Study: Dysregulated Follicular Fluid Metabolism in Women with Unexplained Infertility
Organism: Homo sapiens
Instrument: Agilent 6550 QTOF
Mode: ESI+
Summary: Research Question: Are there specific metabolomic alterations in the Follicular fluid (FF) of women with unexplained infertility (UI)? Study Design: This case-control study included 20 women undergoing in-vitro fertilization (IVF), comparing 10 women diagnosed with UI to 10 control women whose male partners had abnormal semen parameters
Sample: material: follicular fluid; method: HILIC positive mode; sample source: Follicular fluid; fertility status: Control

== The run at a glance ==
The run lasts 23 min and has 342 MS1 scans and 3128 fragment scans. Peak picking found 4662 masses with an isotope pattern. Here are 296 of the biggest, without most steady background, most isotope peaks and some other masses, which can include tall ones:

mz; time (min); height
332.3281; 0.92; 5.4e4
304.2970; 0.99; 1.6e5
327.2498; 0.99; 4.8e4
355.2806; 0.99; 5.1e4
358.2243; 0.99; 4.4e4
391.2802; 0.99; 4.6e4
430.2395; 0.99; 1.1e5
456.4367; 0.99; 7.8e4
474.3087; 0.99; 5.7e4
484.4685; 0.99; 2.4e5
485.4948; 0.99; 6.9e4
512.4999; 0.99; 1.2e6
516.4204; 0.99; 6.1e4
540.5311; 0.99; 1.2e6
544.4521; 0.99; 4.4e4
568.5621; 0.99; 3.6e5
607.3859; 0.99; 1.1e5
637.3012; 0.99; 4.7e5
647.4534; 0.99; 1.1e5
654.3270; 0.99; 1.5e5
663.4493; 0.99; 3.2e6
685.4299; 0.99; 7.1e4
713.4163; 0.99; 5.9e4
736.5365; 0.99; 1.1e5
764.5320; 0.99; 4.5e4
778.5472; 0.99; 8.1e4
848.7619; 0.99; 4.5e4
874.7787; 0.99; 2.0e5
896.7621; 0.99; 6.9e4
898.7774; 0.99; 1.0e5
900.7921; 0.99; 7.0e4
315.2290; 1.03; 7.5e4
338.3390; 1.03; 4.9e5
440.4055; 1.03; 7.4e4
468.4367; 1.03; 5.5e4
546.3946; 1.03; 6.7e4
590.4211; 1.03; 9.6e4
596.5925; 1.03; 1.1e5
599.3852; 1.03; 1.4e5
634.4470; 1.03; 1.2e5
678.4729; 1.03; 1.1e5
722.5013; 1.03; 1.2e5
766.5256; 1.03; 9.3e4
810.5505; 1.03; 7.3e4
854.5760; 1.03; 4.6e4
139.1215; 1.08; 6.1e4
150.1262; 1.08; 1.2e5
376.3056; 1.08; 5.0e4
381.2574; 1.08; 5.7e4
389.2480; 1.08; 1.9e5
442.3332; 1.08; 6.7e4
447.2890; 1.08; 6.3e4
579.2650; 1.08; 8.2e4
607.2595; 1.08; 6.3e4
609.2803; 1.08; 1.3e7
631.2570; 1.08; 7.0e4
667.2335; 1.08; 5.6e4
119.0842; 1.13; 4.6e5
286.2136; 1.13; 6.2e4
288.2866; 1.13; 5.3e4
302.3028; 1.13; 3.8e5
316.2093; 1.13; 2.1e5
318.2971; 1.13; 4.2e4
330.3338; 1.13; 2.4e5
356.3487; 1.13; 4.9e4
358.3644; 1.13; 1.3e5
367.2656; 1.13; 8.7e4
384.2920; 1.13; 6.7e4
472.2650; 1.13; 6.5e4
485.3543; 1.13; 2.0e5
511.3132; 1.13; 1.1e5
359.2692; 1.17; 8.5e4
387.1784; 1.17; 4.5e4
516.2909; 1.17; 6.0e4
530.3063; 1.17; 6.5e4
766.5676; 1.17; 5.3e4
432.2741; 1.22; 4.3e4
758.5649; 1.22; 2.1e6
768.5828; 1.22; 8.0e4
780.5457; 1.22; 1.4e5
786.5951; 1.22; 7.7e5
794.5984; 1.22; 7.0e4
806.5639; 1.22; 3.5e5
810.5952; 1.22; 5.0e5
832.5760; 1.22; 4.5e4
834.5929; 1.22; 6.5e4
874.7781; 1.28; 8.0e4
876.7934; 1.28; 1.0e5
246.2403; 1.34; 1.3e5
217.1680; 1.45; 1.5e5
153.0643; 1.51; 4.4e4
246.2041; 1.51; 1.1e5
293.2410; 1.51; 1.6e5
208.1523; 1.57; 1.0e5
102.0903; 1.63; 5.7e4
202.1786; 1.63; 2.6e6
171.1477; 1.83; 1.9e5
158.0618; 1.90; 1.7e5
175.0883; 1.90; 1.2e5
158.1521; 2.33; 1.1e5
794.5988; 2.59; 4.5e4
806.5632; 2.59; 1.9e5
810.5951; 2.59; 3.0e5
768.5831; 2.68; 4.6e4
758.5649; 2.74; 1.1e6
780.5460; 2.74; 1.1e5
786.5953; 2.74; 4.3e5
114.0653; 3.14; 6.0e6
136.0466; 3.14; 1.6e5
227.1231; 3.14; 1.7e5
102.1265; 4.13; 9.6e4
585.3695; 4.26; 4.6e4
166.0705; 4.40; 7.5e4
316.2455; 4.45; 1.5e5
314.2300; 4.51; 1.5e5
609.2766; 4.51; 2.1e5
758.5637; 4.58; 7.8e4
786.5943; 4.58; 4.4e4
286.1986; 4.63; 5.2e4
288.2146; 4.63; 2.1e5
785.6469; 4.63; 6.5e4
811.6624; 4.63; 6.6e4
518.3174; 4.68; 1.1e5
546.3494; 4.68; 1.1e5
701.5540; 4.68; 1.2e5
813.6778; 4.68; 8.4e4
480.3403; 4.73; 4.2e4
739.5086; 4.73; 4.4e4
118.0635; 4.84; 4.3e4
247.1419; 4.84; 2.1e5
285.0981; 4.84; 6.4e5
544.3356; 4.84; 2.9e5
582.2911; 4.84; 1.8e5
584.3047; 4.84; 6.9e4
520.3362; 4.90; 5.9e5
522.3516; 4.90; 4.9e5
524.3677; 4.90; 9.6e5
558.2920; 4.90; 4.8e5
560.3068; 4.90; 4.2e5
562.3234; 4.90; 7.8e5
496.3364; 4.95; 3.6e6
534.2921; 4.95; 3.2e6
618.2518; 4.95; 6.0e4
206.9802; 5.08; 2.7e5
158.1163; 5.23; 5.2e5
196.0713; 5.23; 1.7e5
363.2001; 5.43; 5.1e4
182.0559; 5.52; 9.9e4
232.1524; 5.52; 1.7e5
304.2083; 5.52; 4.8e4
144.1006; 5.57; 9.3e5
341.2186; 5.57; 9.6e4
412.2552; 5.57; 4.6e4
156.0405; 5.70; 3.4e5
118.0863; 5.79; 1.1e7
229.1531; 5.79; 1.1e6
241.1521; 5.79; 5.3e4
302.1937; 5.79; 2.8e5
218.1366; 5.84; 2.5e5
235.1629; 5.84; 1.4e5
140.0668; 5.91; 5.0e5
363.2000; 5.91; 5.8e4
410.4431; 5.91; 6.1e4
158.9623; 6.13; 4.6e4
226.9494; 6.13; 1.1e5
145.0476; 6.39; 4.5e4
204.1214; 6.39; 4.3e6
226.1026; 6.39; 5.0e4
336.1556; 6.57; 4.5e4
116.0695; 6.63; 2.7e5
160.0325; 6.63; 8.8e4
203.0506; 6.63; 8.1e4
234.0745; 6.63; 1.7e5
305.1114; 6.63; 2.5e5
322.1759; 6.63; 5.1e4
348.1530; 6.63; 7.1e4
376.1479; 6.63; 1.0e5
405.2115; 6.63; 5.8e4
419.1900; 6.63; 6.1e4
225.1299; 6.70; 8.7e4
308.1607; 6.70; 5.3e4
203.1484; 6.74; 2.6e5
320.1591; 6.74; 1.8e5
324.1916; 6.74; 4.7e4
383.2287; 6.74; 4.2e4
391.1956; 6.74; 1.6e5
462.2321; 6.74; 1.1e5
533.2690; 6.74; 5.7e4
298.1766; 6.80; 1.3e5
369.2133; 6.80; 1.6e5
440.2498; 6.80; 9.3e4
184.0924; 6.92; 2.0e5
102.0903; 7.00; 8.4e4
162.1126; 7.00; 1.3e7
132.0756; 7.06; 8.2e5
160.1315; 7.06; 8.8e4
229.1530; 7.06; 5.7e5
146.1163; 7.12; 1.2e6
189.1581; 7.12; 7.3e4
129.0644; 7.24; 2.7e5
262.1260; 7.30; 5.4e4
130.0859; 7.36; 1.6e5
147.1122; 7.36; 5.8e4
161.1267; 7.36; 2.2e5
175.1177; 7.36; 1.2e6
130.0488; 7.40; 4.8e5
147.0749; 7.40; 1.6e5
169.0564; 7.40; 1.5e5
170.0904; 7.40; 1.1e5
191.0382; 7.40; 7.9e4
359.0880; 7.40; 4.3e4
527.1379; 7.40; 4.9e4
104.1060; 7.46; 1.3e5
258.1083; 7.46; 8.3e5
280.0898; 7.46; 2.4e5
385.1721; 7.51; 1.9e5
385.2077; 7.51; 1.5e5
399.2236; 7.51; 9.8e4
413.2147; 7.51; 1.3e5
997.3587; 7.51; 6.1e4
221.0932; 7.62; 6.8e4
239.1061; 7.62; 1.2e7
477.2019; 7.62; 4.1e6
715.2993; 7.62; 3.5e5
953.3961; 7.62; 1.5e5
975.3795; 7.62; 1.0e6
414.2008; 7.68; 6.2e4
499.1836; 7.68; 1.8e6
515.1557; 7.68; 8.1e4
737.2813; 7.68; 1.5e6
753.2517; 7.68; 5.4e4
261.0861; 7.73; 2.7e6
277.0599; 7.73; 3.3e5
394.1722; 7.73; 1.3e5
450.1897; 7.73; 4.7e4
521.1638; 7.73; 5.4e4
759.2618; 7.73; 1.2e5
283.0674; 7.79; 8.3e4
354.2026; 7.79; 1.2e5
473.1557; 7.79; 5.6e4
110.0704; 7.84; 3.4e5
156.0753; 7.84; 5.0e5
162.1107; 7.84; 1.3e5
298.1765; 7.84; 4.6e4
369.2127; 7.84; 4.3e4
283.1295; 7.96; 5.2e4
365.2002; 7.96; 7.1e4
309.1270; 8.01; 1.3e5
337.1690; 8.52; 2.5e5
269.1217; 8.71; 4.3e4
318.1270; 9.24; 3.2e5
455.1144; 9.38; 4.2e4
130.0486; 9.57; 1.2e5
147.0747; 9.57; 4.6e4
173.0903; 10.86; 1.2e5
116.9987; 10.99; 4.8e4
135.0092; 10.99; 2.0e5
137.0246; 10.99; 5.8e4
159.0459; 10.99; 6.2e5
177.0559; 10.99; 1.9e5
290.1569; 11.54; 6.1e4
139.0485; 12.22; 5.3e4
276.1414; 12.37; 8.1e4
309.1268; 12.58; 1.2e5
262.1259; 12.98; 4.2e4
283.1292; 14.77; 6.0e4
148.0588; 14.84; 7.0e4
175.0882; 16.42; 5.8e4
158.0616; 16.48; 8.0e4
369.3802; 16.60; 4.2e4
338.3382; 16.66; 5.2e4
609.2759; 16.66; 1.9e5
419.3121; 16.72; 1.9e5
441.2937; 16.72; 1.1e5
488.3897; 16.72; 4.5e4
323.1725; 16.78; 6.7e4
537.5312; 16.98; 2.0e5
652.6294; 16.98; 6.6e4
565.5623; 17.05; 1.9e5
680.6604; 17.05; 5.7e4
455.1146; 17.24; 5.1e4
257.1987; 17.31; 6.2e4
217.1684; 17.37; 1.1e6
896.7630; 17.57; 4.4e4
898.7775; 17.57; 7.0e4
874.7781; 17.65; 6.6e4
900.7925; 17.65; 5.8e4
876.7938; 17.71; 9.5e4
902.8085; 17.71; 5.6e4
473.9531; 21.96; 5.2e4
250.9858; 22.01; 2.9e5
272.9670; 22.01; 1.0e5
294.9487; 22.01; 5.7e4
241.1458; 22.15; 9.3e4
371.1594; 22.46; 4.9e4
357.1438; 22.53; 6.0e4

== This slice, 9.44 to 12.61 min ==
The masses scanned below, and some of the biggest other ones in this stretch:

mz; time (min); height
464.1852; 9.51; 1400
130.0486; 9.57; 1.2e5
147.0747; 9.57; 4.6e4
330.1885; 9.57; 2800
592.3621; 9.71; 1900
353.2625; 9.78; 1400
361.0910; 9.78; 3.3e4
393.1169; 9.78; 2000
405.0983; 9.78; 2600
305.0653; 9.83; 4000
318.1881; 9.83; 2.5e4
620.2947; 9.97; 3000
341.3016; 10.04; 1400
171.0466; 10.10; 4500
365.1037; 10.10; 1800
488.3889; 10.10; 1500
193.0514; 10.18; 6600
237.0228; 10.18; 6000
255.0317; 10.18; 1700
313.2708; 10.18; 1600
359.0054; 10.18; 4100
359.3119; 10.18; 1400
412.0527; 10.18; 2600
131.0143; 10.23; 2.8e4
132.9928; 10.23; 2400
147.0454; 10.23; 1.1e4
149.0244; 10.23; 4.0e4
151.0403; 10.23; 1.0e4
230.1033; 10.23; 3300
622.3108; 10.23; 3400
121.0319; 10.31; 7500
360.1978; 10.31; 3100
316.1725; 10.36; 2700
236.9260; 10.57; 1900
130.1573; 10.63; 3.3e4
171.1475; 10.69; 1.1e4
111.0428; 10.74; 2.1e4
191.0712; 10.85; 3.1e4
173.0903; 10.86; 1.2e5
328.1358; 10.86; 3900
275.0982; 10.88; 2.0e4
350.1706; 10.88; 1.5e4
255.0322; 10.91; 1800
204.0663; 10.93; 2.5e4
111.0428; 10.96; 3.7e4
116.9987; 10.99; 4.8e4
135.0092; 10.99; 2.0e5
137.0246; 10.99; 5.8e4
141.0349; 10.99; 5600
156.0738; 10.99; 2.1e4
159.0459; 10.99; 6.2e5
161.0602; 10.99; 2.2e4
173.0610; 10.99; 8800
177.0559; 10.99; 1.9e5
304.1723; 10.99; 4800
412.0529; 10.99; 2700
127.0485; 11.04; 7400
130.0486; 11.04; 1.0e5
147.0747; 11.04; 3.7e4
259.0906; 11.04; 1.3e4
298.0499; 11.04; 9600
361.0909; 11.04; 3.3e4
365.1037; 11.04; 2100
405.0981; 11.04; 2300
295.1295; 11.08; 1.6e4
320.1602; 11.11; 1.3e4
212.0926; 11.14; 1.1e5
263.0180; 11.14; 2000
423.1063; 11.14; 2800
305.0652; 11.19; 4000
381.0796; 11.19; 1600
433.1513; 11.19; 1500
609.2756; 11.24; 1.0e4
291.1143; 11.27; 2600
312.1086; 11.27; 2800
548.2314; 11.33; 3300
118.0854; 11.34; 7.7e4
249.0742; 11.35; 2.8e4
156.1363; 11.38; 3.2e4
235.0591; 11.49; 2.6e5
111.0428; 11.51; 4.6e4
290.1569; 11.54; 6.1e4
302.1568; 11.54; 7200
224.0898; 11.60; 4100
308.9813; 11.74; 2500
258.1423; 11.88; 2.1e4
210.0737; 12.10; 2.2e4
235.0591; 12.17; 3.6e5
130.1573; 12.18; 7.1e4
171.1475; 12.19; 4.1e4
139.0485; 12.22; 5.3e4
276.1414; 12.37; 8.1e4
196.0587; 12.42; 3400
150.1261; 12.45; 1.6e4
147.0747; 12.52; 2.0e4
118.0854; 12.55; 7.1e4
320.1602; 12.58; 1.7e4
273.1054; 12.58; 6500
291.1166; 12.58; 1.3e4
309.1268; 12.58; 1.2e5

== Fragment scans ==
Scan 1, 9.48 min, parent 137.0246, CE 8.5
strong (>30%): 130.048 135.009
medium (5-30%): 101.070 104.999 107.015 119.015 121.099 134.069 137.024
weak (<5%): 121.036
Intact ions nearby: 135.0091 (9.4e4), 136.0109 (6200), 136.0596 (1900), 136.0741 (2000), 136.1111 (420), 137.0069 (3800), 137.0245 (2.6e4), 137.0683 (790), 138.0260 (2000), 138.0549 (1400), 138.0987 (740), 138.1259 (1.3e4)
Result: Precursor loses H2O to 119.015, CH4O to 104.999. Formula: undetermined. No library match.

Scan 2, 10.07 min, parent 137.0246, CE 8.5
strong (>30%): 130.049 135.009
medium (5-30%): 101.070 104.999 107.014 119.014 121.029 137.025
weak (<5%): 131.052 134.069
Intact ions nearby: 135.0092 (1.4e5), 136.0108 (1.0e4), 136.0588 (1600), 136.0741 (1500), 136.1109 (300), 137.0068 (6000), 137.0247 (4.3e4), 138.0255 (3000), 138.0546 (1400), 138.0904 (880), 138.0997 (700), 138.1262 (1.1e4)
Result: Precursor loses H2O to 119.014, CH2O to 107.014, CH4O to 104.999. Formula: undetermined. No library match.

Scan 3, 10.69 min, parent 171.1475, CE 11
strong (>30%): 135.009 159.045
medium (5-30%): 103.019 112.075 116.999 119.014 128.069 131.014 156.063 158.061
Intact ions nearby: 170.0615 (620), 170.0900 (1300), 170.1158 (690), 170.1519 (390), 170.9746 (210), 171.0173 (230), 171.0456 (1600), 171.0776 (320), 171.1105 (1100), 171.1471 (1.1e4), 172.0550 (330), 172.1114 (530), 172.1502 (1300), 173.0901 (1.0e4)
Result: Precursor loses C3H9N to 112.075. Formula: undetermined. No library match.

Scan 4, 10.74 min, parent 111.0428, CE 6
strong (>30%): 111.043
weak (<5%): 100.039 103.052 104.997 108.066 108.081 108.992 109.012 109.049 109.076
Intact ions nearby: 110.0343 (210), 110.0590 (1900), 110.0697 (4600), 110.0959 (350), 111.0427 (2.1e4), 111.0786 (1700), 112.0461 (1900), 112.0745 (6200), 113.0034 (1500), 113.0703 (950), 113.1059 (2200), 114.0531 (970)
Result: Formula: undetermined. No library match.

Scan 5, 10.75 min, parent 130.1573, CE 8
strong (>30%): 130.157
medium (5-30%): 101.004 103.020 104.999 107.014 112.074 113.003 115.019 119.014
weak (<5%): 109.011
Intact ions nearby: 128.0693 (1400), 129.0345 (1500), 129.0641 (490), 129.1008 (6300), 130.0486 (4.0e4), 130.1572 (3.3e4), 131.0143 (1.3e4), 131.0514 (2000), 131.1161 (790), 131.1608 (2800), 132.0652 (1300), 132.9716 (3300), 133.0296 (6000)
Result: Ion formula probably C8H20N+. May be an in-source fragment. The spectrum may be mixed.

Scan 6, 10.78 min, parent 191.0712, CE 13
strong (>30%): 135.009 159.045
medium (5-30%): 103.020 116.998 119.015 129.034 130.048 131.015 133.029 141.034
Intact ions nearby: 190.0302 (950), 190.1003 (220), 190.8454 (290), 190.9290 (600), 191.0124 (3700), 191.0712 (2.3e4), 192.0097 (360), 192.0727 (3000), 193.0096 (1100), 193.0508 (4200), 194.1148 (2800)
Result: Reads as iron adduct ion (FeC7H19O2+). (p = 0.67)

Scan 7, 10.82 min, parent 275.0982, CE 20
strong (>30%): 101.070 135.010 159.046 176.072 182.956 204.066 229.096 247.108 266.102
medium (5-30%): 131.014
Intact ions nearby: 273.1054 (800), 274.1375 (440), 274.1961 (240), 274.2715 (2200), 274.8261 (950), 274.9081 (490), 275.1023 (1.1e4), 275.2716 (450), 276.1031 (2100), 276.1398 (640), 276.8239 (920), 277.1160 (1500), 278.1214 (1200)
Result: Low-mass fragments fit 101.070 C4H9N2O+. Formula: undetermined. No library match.

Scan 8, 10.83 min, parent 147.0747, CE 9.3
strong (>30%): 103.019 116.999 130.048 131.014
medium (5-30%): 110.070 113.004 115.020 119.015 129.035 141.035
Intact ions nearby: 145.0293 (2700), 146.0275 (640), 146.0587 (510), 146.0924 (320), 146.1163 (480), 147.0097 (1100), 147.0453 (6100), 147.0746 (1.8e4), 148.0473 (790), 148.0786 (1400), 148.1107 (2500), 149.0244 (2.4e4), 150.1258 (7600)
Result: Ion formula probably C5H11N2O3+. Another ion of the same compound would help confirm this. Some main peaks are unassigned, so the spectrum may be mixed.

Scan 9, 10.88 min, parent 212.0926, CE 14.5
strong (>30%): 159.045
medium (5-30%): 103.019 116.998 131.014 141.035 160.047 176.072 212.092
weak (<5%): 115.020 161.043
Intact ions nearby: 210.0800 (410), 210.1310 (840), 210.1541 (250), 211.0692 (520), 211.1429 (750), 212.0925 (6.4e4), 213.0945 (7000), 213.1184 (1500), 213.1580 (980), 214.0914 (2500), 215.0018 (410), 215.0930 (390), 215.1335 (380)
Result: Precursor loses 2 H2O to 176.072. Formula candidates: C7H18NO4S+, score 0.32. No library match.

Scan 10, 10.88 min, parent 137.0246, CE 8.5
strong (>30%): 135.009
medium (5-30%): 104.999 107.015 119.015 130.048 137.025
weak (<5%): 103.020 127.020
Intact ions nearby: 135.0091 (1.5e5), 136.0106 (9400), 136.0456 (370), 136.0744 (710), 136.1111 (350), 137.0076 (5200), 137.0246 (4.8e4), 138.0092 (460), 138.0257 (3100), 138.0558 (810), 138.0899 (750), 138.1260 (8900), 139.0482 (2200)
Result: Precursor loses CH4O to 104.999. Formula: undetermined. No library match.

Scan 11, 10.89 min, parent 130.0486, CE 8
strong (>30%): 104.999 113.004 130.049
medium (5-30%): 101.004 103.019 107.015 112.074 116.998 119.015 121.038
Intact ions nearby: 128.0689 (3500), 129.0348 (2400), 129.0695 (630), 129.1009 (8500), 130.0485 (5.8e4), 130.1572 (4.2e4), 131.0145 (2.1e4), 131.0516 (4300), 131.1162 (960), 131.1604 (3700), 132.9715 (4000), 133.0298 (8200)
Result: Ion formula probably C5H8NO3+. This scan alone may not settle the call.

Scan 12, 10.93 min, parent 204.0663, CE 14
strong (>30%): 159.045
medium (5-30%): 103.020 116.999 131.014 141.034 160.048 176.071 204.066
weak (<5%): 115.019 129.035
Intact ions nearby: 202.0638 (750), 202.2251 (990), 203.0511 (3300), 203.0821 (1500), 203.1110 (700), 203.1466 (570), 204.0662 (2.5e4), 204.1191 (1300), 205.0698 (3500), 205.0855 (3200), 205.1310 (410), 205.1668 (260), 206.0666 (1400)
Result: Precursor loses CO to 176.071, CH3NO to 159.045. Formula candidates: C8H14NO3S+, score 0.62. Under C8H14NO3S+: assigned product ions: 159.045 C7H11O2S+, 131.014 C5H7O2S+, 129.035 C6H9OS+, 116.999 C4H5O2S+, 103.020 C4H7OS+. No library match.

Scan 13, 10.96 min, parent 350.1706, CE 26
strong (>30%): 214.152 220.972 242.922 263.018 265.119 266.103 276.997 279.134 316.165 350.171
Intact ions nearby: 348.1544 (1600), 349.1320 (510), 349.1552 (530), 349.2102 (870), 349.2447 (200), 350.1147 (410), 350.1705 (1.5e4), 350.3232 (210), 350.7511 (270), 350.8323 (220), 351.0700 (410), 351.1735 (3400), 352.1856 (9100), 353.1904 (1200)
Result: Formula: undetermined. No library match.

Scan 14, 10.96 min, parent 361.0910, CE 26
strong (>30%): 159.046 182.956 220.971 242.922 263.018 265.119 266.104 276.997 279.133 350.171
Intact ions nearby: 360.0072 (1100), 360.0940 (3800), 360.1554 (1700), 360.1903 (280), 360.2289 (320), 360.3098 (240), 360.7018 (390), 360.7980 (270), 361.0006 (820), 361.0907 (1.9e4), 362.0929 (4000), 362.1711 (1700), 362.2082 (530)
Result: Formula: undetermined. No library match.

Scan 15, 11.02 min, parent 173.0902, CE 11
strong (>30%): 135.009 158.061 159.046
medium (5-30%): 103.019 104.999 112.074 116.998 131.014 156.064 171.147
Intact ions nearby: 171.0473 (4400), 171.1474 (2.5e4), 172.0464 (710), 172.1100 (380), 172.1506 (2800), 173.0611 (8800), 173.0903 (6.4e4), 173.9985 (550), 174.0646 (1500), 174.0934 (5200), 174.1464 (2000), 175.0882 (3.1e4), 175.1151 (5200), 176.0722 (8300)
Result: Ion formula probably C7H13N2O3+. This spectrum alone may not be enough to confirm it. Some main peaks are unassigned, so the spectrum may be mixed.

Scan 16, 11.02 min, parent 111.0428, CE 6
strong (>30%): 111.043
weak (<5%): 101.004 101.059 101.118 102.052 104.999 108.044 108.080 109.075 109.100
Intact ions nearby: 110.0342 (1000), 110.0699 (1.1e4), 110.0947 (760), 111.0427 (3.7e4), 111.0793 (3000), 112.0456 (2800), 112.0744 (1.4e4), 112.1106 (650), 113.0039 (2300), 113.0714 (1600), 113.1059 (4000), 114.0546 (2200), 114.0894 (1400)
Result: Formula: undetermined. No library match.

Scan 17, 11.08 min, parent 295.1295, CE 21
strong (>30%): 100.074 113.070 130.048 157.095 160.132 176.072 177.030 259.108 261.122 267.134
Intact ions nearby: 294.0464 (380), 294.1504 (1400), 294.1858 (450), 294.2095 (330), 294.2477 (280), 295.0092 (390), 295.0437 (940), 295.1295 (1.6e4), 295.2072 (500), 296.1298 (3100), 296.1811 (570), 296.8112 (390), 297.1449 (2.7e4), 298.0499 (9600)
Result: Precursor loses CO to 267.134, 2 H2O to 259.108. Low-mass fragments fit 130.048 C5H8NO3+, 113.070 C5H9N2O+. Formula candidates: C11H23N2O5S+, score 0.33. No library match.

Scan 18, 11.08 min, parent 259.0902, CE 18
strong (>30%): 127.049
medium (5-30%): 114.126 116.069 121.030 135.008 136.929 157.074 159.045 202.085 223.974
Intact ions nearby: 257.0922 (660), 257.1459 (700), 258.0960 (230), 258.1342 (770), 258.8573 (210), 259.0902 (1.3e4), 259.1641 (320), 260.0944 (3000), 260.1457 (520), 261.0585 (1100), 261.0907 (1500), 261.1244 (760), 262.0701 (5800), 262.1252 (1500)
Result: Ion C10H15N2O6+, likely [M+H]+ of C10H14N2O6; structure open. (p = 0.82).
Annotated peaks:
127.049 = C5H7N2O2+ (C5H8O4 lost)
116.069 = C5H10NO2+ (C5H5NO4 lost)

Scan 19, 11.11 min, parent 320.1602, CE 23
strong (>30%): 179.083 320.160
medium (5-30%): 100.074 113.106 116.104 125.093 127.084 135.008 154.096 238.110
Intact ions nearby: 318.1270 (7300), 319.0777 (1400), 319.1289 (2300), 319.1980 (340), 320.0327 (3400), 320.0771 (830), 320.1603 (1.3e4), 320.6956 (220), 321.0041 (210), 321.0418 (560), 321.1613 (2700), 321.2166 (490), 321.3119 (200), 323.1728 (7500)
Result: Low-mass fragments fit 154.096 C7H12N3O+, 113.106 C6H13N2+. Formula: undetermined. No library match.

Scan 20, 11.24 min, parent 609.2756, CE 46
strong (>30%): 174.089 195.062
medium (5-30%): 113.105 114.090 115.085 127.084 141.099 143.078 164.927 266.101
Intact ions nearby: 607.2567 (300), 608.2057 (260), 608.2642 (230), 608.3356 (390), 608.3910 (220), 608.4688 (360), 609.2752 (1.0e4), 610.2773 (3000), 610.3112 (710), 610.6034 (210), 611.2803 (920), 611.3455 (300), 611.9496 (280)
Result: [M+H]+ of C33H40N2O9; best candidate, uncertain: Reserpine, COC(=O)C1C2CC3c4[nH]c5cc(OC)ccc5c4CCN3CC2CC(OC(=O)c2cc(OC)c(OC)c(OC)c2)C1OC. (p = 0.61).
Possible structures for C33H40N2O9 [M+H]+ (probability):
Reserpine, COC(=O)C1C2CC3c4[nH]c5cc(OC)ccc5c4CCN3CC2CC(OC(=O)c2cc(OC)c(OC)c(OC)c2)C1OC: 0.61
Methoserpidine, COC(=O)C1C2CC3c4[nH]c5ccc(OC)cc5c4CCN3CC2CC(OC(=O)c2cc(OC)c(OC)c(OC)c2)C1OC: 0.12
something else: 0.27
Annotated peaks:
266.101 = C13H16NO5+
195.062 = C10H11O4+
174.089 = C11H12NO+
115.085 = C5H11N2O+
114.090 = C6H12NO+

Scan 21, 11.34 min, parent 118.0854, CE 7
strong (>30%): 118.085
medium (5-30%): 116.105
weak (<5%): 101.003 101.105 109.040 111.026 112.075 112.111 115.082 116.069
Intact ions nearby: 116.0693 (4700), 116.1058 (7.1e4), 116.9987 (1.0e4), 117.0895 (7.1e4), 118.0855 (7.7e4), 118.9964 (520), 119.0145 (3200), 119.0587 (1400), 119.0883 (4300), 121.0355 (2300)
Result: Composition C5H12NO2+; not identified further. This scan alone may not settle the call.

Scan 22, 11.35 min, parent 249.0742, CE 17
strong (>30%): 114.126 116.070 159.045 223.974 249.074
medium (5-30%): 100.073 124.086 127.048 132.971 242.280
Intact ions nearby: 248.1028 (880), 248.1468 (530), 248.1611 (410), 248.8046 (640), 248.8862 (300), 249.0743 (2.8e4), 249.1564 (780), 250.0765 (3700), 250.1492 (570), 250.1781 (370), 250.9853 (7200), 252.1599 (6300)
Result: Low-mass fragments fit 116.070 C5H10NO2+. Formula: undetermined. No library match.

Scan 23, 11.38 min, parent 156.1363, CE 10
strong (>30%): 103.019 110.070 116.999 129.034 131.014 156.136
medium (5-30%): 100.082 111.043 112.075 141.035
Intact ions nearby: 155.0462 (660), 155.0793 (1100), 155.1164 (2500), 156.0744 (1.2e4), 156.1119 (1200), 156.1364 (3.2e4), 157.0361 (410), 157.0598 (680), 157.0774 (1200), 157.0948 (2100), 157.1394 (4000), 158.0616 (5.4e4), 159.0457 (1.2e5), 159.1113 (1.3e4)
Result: Formula: undetermined. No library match.

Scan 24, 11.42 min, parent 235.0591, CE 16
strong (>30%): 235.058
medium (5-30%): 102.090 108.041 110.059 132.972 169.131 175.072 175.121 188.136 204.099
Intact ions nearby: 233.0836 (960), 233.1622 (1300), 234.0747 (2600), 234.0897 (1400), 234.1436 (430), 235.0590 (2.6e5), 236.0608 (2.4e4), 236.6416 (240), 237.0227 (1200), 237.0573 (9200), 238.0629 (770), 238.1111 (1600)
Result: Formula: undetermined. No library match.

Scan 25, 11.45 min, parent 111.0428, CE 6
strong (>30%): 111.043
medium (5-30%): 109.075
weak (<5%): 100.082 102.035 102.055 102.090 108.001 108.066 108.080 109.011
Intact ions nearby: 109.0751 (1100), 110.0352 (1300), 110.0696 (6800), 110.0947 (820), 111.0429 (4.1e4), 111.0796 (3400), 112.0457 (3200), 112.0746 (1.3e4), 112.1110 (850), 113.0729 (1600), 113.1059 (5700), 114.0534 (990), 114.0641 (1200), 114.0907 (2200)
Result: Formula: undetermined. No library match.

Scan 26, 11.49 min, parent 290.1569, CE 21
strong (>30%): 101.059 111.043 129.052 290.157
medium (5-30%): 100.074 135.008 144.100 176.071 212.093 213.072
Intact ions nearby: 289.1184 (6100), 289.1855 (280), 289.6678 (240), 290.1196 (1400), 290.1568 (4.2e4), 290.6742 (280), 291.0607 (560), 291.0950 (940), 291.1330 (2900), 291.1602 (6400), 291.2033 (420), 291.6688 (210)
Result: Precursor loses C6H10O4 to 144.100. Formula: undetermined. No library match.

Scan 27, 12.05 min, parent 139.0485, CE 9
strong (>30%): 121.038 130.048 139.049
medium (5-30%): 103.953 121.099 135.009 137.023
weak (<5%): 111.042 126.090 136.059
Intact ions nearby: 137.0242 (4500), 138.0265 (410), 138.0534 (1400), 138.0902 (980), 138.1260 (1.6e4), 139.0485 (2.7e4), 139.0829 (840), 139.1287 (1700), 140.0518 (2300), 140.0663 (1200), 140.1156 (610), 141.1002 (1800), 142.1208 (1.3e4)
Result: Precursor loses H2O to 121.038. Formula: undetermined. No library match.

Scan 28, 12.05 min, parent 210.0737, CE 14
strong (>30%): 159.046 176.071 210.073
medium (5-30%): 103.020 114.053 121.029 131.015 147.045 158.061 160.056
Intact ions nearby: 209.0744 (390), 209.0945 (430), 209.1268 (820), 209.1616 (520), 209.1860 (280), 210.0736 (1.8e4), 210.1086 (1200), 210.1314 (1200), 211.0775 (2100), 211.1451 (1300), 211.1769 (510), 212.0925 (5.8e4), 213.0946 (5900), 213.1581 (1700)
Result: Formula: undetermined. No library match.

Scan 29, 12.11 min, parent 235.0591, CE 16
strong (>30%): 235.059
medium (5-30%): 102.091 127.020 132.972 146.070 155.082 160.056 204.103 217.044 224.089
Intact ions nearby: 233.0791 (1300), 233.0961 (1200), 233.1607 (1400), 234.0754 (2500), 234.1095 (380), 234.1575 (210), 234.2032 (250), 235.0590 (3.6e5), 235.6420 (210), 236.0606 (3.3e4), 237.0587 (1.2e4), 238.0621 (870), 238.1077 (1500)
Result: Formula: undetermined. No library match.

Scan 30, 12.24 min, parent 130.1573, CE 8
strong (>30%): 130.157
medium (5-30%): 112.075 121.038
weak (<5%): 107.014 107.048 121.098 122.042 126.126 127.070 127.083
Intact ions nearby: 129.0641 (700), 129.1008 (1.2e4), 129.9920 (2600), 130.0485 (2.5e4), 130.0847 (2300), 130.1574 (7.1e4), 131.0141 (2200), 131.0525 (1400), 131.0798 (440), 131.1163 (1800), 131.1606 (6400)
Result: Formula: undetermined. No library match.

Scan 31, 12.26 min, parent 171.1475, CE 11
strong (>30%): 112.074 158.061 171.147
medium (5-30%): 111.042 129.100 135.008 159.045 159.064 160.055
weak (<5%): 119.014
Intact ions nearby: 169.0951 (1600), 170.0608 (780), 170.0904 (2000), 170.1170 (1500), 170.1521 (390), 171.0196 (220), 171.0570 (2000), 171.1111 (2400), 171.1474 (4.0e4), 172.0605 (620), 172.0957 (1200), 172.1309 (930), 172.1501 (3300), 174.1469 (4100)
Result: Ion formula probably C9H19N2O+. This spectrum alone may not be enough to confirm it. Some main peaks are unassigned, so the spectrum may be mixed.

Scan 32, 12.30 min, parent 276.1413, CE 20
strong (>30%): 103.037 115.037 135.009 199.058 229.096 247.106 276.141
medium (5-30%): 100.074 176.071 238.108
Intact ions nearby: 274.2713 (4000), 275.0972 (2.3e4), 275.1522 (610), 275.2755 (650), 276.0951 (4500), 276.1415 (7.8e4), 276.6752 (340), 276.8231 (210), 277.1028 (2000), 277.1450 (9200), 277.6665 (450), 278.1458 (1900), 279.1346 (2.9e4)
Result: Formula: undetermined. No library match.

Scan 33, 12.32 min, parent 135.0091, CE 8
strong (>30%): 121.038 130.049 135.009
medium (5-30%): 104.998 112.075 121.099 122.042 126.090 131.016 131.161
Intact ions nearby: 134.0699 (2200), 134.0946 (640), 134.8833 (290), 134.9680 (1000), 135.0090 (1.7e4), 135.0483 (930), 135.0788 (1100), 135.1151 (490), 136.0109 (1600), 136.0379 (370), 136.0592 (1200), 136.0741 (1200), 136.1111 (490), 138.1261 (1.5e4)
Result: Formula: undetermined. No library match.

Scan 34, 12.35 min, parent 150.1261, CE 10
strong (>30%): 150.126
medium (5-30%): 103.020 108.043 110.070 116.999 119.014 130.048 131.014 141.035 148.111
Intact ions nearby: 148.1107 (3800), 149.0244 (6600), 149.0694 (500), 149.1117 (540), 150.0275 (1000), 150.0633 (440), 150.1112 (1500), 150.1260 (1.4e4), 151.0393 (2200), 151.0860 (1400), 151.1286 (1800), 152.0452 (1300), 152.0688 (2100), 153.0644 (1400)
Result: Low-mass fragments fit 148.111 C10H14N+. Formula: undetermined. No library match.

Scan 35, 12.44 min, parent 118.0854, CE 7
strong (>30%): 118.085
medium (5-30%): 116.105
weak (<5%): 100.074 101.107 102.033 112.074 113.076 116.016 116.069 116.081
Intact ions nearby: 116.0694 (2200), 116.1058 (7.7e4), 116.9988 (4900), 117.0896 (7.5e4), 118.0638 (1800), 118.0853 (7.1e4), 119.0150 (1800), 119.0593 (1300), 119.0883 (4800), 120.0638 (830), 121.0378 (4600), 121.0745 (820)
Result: Composition C5H12NO2+; not identified further.

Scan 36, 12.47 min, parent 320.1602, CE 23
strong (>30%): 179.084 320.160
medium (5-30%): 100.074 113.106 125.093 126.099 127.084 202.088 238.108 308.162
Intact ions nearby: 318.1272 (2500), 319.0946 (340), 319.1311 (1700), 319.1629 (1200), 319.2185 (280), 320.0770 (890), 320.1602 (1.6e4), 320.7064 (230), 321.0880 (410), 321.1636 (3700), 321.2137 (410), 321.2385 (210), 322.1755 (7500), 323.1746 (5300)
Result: Low-mass fragments fit 113.106 C6H13N2+. Formula: undetermined. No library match.

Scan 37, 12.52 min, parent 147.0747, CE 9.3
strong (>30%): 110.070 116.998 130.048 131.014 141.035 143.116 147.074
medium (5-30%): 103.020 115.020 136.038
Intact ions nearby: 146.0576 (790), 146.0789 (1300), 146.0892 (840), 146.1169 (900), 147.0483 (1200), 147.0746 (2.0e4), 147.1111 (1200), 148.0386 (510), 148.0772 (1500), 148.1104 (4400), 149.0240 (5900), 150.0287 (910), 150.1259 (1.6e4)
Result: Precursor loses NH3 to 130.048. Low-mass fragments fit 110.070 C5H8N3+. Formula: undetermined. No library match.

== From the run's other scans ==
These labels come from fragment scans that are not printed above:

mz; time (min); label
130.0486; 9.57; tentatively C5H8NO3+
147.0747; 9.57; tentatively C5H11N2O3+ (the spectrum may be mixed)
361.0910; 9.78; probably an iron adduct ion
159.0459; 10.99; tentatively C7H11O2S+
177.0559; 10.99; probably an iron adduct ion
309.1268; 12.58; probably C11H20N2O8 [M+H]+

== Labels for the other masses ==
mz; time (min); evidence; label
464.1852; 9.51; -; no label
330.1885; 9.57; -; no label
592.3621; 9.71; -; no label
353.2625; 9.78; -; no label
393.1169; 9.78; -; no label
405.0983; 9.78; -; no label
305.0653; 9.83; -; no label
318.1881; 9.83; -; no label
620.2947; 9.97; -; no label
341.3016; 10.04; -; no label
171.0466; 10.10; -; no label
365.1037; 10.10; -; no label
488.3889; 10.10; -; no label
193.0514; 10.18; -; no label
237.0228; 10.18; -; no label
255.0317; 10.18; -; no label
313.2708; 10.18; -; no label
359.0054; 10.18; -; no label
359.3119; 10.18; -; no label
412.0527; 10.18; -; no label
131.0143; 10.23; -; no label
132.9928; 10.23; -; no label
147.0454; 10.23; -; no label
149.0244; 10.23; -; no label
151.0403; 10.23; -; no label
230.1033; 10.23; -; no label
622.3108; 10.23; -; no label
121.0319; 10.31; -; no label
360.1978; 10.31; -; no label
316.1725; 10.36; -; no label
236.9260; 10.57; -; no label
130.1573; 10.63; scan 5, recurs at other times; tentatively C8H20N+ (the spectrum may be mixed) (perhaps background, or a peak's tail)
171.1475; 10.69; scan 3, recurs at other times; no label (perhaps background, or a peak's tail)
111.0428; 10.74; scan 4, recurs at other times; no label (perhaps background, or a peak's tail)
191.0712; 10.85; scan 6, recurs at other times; probably an iron adduct ion (perhaps background, or a peak's tail)
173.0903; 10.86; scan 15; tentatively C7H13N2O3+ (the spectrum may be mixed)
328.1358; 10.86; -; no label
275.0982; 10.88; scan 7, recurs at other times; no label (perhaps background, or a peak's tail)
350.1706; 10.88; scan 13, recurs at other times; no label (perhaps background, or a peak's tail)
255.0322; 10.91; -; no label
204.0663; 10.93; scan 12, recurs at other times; no label (perhaps background, or a peak's tail)
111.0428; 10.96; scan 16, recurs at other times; no label (perhaps background, or a peak's tail)
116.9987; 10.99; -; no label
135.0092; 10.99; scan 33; no label
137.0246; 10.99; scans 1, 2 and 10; no label
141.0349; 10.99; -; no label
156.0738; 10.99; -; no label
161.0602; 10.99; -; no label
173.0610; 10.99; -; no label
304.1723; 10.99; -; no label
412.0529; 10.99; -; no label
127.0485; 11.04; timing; probably an in-source fragment of the molecule that gives 259.0906 (C10H14N2O6)
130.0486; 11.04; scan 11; tentatively C5H8NO3+
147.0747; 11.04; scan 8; tentatively C5H11N2O3+ (the spectrum may be mixed)
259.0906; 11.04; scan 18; probably C10H14N2O6 [M+H]+
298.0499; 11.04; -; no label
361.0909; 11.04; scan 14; no label
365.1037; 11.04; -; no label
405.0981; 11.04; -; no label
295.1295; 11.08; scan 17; no label
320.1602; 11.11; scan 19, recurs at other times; no label (perhaps background, or a peak's tail)
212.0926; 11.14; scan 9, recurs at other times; no label (perhaps background, or a peak's tail)
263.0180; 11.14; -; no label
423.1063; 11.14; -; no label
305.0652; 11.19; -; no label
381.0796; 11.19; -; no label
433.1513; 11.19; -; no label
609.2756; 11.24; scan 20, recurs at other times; tentatively Reserpine, C33H40N2O9 [M+H]+, often an added standard (perhaps background, or a peak's tail)
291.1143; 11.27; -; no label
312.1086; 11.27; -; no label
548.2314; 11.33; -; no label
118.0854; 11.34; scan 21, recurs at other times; probably C5H12NO2+ (perhaps background, or a peak's tail)
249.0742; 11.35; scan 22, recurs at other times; no label (perhaps background, or a peak's tail)
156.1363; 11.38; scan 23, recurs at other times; no label (perhaps background, or a peak's tail)
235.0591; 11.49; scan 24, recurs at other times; no label (perhaps background, or a peak's tail)
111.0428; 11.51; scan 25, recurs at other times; no label (perhaps background, or a peak's tail)
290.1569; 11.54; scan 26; no label
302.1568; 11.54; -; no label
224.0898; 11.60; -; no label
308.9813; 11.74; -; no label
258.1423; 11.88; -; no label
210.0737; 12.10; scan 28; no label
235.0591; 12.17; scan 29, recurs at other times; no label (perhaps background, or a peak's tail)
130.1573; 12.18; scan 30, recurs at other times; no label (perhaps background, or a peak's tail)
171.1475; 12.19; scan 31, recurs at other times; tentatively C9H19N2O+ (the spectrum may be mixed) (perhaps background, or a peak's tail)
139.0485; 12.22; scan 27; no label
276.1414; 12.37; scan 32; no label
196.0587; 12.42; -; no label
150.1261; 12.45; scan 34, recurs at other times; no label (perhaps background, or a peak's tail)
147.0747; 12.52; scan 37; no label
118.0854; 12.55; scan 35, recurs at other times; probably C5H12NO2+ (perhaps background, or a peak's tail)
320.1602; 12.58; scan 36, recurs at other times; no label (perhaps background, or a peak's tail)
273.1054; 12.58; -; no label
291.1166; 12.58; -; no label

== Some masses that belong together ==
- At 11.04 min, 2 masses probably come from one molecule, C10H14N2O6: 259.0906 [M+H]+ and 127.0485 fragment.